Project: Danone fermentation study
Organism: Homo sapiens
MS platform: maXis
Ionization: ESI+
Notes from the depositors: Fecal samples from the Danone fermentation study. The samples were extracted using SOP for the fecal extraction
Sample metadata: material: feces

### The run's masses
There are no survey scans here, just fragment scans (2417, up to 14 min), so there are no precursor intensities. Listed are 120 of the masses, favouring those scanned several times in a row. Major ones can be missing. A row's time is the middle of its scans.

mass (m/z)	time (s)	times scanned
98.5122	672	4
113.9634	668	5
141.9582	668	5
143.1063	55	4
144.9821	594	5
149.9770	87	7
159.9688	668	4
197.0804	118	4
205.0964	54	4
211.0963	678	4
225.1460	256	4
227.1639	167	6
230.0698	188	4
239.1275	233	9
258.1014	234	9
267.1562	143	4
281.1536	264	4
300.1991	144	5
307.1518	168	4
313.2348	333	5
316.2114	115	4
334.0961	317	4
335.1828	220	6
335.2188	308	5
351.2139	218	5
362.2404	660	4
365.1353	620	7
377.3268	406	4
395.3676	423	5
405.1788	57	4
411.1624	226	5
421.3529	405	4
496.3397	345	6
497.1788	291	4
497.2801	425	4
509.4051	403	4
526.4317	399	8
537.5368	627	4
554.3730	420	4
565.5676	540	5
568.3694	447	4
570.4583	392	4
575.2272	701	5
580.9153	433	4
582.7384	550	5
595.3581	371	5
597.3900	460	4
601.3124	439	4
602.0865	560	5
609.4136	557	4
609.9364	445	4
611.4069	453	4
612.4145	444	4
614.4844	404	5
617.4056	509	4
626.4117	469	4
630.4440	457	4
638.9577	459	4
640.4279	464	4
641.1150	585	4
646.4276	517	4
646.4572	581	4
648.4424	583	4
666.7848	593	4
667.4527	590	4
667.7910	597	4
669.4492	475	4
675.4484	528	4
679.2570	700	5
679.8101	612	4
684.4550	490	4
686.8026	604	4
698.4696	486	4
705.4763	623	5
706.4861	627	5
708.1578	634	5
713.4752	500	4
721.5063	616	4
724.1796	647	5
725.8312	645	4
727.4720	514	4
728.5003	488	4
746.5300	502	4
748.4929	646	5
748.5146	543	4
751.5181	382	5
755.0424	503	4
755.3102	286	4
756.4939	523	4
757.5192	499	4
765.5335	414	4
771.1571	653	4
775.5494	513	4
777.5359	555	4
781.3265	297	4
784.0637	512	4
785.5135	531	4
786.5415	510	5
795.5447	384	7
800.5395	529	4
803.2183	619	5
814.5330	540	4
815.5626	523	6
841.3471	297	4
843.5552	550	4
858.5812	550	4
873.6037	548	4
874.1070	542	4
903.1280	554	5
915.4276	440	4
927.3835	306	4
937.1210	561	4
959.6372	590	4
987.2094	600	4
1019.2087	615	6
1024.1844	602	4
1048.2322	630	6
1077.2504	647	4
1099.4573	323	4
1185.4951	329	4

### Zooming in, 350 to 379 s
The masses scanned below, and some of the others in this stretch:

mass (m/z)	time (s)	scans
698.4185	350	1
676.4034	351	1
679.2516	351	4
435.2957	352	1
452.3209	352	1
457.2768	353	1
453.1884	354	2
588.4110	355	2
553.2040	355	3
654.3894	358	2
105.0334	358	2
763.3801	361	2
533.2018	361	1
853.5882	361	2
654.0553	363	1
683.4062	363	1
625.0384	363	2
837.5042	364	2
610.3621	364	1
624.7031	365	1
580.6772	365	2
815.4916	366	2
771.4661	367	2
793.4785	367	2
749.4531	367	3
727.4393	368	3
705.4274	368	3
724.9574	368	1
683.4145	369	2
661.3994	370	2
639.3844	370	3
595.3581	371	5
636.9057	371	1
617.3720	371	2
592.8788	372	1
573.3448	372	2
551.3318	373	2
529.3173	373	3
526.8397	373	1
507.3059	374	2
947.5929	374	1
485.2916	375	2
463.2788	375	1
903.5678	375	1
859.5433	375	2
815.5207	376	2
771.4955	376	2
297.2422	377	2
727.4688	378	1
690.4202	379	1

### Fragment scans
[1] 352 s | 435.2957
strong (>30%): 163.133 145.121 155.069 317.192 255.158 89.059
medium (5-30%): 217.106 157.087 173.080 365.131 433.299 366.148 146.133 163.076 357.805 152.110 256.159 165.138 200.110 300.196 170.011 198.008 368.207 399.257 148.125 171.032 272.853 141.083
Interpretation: Tentatively Bis[2-(2-butoxyethoxy)ethyl] hexandioate, CCCCOCCOCCOC(=O)CCCCC(=O)OCCOCCOCCCC or a related isomer (C22H42O8, [M+H]+). This scan alone may not settle the call. (p = 0.54).
Annotated peaks: 89.059 C4H9O2+; 145.121 C8H17O2+; 157.087 C8H13O3+; 163.133 C8H19O3+; 173.080 C8H13O4+; 217.106 C10H17O5+
Chance of each structure for C22H42O8 [M+H]+: Bis[2-(2-butoxyethoxy)ethyl] hexandioate, CCCCOCCOCCOC(=O)CCCCC(=O)OCCOCCOCCCC (0.29); CCCCCCCCCCCC(=O)OCC(O)C1OCC(OCCO)C1OCCO (0.10); CCCCOCCOCCOC(=O)CCCC(CCOCCOCCCC)C(=O)O (0.05); bis[2-(2-butoxyethoxy)ethyl] 2-methylpentanedioate, CCCCOCCOCCOC(=O)CCC(C)C(=O)OCCOCCOCCCC (0.03); bis[2-(2-butoxyethoxy)ethyl] 2,3-dimethylbutanedioate, CCCCOCCOCCOC(=O)C(C)C(C)C(=O)OCCOCCOCCCC (0.03); none of these (0.50)

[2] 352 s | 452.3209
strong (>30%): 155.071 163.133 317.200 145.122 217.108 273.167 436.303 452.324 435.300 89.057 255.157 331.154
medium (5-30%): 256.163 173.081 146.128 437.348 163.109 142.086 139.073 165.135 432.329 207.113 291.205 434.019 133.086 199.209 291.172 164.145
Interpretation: Elutes with scan 1, and the two masses fit one molecule, C22H42O8, as [M+H]+ there and [M+NH4]+ here. That would make the ion C22H46NO8+.

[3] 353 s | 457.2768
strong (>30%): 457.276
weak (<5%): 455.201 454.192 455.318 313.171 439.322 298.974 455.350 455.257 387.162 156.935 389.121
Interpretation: Elutes with scan 1, and the two masses fit one molecule, C22H42O8, as [M+H]+ there and [M+Na]+ here. The ion is then C22H42NaO8+.

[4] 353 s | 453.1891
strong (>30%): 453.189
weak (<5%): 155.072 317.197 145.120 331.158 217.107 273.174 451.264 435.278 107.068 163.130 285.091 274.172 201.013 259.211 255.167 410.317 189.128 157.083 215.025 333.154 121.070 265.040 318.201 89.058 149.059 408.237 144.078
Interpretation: Ion formula probably C24H30NaO7+. This scan alone may not settle the call.

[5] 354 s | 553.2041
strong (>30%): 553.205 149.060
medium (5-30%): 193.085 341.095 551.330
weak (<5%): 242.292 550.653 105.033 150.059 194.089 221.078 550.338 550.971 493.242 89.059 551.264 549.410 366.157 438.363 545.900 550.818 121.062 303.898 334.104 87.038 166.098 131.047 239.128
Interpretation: Ion formula probably C28H34NaO10+. This scan alone may not settle the call. (p = 0.76).
Annotated peaks: 105.033 C7H5O+; 149.060 C9H9O2+; 193.085 C11H13O3+; 221.078 C10H14NaO4+; 553.205 C28H34NaO10+ precursor

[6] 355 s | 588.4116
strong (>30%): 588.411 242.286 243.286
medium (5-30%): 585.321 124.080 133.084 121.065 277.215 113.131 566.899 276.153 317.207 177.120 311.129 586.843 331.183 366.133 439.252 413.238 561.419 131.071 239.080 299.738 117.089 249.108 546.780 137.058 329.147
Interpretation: Ion formula probably C30H55N5NaO5+. Another ion of the same compound would help confirm this.

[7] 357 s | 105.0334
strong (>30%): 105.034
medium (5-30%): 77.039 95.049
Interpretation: C7H5O+; most likely C7H4O as [M+H]+. No structure assigned. This scan alone may not settle the call. (p = 0.73).
Annotated peaks: 77.039 C6H5+ (loss of CO); 105.034 C7H5O+ precursor

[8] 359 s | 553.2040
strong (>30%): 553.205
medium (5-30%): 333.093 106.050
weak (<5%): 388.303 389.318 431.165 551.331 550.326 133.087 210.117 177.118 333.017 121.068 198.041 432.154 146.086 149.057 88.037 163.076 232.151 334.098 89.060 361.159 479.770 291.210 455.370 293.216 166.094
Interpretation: Ion formula probably C28H34NaO10+. This scan alone may not settle the call.

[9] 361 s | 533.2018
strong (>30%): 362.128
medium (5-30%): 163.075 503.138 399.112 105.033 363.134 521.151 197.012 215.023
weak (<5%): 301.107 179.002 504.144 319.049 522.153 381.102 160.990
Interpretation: Ion formula probably C26H26FN8O4+. The call may need more than this one scan. (p = 0.53).
Annotated peaks: 105.033 C7H5O+; 163.075 C10H11O2+; 301.107 C18H13N4O+
Chance of each structure for C26H25FN8O4 [M+H]+: C#CCN(Cc1cc2c(=O)[nH]c(C)nc2cc1C)c1ccc(C(=O)NC(CCc2nn[nH]n2)C(=O)O)c(F)c1 (0.36); none of these (0.64)

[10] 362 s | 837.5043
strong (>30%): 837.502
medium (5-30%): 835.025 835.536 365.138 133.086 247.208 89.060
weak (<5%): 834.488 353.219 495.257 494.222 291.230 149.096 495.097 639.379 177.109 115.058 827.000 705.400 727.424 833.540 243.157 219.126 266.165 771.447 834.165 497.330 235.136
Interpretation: Low-mass fragments fit 133.086 C6H13O3+, 89.060 C4H9O2+. No confident formula. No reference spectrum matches.

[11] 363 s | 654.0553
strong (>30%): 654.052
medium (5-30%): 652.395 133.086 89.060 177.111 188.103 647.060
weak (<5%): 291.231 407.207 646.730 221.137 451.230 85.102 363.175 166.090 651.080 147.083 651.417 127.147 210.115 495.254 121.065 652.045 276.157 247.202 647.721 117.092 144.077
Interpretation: Low-mass fragments fit 89.060 C4H9O2+, 85.102 C6H13+. No confident formula. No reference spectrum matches.

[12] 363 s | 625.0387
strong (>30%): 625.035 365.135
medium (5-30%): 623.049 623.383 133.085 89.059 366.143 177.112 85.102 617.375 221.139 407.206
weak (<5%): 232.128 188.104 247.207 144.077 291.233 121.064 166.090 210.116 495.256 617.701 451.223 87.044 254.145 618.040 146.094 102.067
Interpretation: Low-mass fragments fit 89.059 C4H9O2+, 87.044 C4H7O2+, 85.102 C6H13+. No confident formula. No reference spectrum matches.

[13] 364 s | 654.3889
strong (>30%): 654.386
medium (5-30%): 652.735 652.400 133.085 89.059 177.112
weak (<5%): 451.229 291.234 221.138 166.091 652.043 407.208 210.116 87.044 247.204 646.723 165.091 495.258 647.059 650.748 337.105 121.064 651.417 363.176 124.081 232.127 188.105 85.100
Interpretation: Low-mass fragments fit 89.059 C4H9O2+, 87.044 C4H7O2+, 85.100 C6H13+. No confident formula. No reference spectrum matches.

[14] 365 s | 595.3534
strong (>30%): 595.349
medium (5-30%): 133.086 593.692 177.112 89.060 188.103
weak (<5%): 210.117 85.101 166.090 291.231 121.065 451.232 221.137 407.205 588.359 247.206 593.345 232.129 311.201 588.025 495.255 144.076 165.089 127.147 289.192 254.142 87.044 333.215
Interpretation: Low-mass fragments fit 144.076 C5H10N3O2+, 133.086 C6H13O3+, 121.065 C8H9O+, 89.060 C4H9O2+, 87.044 C4H7O2+, 85.101 C6H13+. No confident formula. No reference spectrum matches.

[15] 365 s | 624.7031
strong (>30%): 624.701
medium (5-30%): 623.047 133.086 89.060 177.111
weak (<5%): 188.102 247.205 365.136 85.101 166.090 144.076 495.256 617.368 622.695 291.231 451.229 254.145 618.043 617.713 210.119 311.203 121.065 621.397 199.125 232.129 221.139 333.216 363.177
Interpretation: Low-mass fragments fit 144.076 C5H10N3O2+, 133.086 C6H13O3+, 121.065 C8H9O+, 89.060 C4H9O2+, 85.101 C6H13+. No confident formula. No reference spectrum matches.

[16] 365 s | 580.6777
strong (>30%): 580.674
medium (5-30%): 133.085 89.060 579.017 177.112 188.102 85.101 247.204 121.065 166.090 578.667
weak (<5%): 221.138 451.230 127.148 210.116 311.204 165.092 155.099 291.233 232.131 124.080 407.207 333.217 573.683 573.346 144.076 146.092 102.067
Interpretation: Low-mass fragments fit 146.092 C5H12N3O2+, 144.076 C5H10N3O2+, 127.148 C9H19+, 89.060 C4H9O2+, 85.101 C6H13+. No confident formula. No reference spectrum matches.

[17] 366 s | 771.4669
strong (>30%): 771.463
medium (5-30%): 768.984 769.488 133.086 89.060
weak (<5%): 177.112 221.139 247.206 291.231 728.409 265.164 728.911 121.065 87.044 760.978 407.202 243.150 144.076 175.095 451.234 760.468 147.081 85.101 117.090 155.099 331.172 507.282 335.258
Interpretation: Low-mass fragments fit 144.076 C5H10N3O2+, 89.060 C4H9O2+, 87.044 C4H7O2+. No confident formula. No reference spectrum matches.

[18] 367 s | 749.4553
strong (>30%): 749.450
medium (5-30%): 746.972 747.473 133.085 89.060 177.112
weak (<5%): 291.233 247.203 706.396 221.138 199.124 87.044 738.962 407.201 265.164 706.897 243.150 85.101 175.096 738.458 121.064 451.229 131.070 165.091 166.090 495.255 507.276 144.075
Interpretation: Low-mass fragments fit 89.060 C4H9O2+, 87.044 C4H7O2+, 85.101 C6H13+. No confident formula. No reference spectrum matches.

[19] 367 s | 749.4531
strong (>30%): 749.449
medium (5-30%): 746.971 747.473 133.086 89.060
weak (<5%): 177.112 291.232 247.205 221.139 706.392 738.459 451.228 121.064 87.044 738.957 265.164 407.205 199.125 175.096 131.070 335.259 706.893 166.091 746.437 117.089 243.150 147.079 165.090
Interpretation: Low-mass fragments fit 89.060 C4H9O2+, 87.044 C4H7O2+. No confident formula. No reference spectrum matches.

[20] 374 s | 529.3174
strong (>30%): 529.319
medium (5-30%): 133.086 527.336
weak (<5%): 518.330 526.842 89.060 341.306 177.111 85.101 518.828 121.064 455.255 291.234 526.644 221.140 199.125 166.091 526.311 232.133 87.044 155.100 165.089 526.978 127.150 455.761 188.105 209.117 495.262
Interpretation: Low-mass fragments fit 133.086 C6H13O3+, 89.060 C4H9O2+, 87.044 C4H7O2+, 85.101 C6H13+. No confident formula. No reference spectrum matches.

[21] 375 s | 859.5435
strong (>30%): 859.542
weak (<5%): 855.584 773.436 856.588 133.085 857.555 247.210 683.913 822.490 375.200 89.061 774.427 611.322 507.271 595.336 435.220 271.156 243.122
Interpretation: Ion formula probably C43H80NaO15+. Another ion of the same compound would help confirm this.

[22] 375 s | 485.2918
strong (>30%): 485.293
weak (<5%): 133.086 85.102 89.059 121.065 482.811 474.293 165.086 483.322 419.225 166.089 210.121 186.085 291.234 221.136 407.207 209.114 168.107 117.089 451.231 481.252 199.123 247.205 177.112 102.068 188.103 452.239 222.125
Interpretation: Low-mass fragments fit 133.086 C6H13O3+, 121.065 C8H9O+, 85.102 C6H13+. No confident formula. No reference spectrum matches.

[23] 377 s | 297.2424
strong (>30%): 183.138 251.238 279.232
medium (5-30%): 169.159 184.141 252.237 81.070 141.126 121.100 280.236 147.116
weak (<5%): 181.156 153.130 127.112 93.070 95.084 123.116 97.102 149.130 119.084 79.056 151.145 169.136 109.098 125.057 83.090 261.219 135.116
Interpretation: C18H33O3+; most likely C18H32O3 as [M+H]+. No structure assigned. (p = 0.88).
Annotated peaks: 81.070 C6H9+; 121.100 C9H13+; 147.116 C11H15+; 169.159 C11H21O+; 183.138 C11H19O2+; 279.232 C18H31O2+ (loss of H2O)

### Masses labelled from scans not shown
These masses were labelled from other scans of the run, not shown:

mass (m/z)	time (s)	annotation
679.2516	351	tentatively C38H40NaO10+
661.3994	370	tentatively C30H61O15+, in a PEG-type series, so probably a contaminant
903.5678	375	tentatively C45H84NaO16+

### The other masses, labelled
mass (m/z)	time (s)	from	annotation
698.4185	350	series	likely a PEG-type polymer or detergent, in a series with steps of C2H4O
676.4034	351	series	likely a PEG-type polymer or detergent, in a series with steps of C2H4O
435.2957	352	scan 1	tentatively Bis[2-(2-butoxyethoxy)ethyl] hexandioate or an isomer, C22H42O8 [M+H]+, usually a lab contaminant
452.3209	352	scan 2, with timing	probably [M+NH4]+ of the molecule that gives 435.2957 (tentatively Bis[2-(2-butoxyethoxy)ethyl] hexandioate or an isomer), usually a lab contaminant
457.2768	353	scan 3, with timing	probably [M+Na]+ of the molecule that gives 435.2957 (tentatively Bis[2-(2-butoxyethoxy)ethyl] hexandioate or an isomer), usually a lab contaminant
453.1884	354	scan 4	tentatively C24H30NaO7+
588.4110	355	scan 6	tentatively C30H55N5NaO5+
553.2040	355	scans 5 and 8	tentatively C28H34NaO10+
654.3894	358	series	likely a PEG-type polymer or detergent, in a series with steps of C2H4O
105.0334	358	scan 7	probably C7H4O [M+H]+
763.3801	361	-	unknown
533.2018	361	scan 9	tentatively C26H26FN8O4+
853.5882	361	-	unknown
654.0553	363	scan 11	unknown
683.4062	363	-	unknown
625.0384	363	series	likely a PEG-type polymer or detergent, in a series with steps of C2H4O
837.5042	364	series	likely a PEG-type polymer or detergent, in a series with steps of C2H4O
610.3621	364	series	likely a PEG-type polymer or detergent, in a series with steps of C2H4O
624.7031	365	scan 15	unknown
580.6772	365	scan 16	unknown
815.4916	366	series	likely a PEG-type polymer or detergent, in a series with steps of C2H4O
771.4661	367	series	likely a PEG-type polymer or detergent, in a series with steps of C2H4O
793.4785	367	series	likely a PEG-type polymer or detergent, in a series with steps of C2H4O
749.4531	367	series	likely a PEG-type polymer or detergent, in a series with steps of C2H4O
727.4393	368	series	likely a PEG-type polymer or detergent, in a series with steps of C2H4O
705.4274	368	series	likely a PEG-type polymer or detergent, in a series with steps of C2H4O
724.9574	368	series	likely a PEG-type polymer or detergent, in a series with steps of C2H4O
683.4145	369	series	likely a PEG-type polymer or detergent, in a series with steps of C2H4O
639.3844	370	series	likely a PEG-type polymer or detergent, in a series with steps of C2H4O
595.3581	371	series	likely a PEG-type polymer or detergent, in a series with steps of C2H4O
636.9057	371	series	likely a PEG-type polymer or detergent, in a series with steps of C2H4O
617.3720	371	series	likely a PEG-type polymer or detergent, in a series with steps of C2H4O
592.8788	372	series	likely a PEG-type polymer or detergent, in a series with steps of C2H4O
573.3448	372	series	likely a PEG-type polymer or detergent, in a series with steps of C2H4O
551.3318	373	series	likely a PEG-type polymer or detergent, in a series with steps of C2H4O
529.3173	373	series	likely a PEG-type polymer or detergent, in a series with steps of C2H4O
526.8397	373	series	likely a PEG-type polymer or detergent, in a series with steps of C2H4O
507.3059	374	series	likely a PEG-type polymer or detergent, in a series with steps of C2H4O
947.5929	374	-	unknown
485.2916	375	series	likely a PEG-type polymer or detergent, in a series with steps of C2H4O
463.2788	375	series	likely a PEG-type polymer or detergent, in a series with steps of C2H4O
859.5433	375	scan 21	tentatively C43H80NaO15+
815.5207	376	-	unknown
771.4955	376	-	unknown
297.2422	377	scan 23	probably C18H32O3 [M+H]+
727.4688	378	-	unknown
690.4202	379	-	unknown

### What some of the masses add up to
- At 352 s, 3 masses probably come from one molecule, tentatively Bis[2-(2-butoxyethoxy)ethyl] hexandioate or an isomer (C22H42O8), usually a lab contaminant: 435.2957 [M+H]+, 457.2768 [M+Na]+ and 452.3209 [M+NH4]+.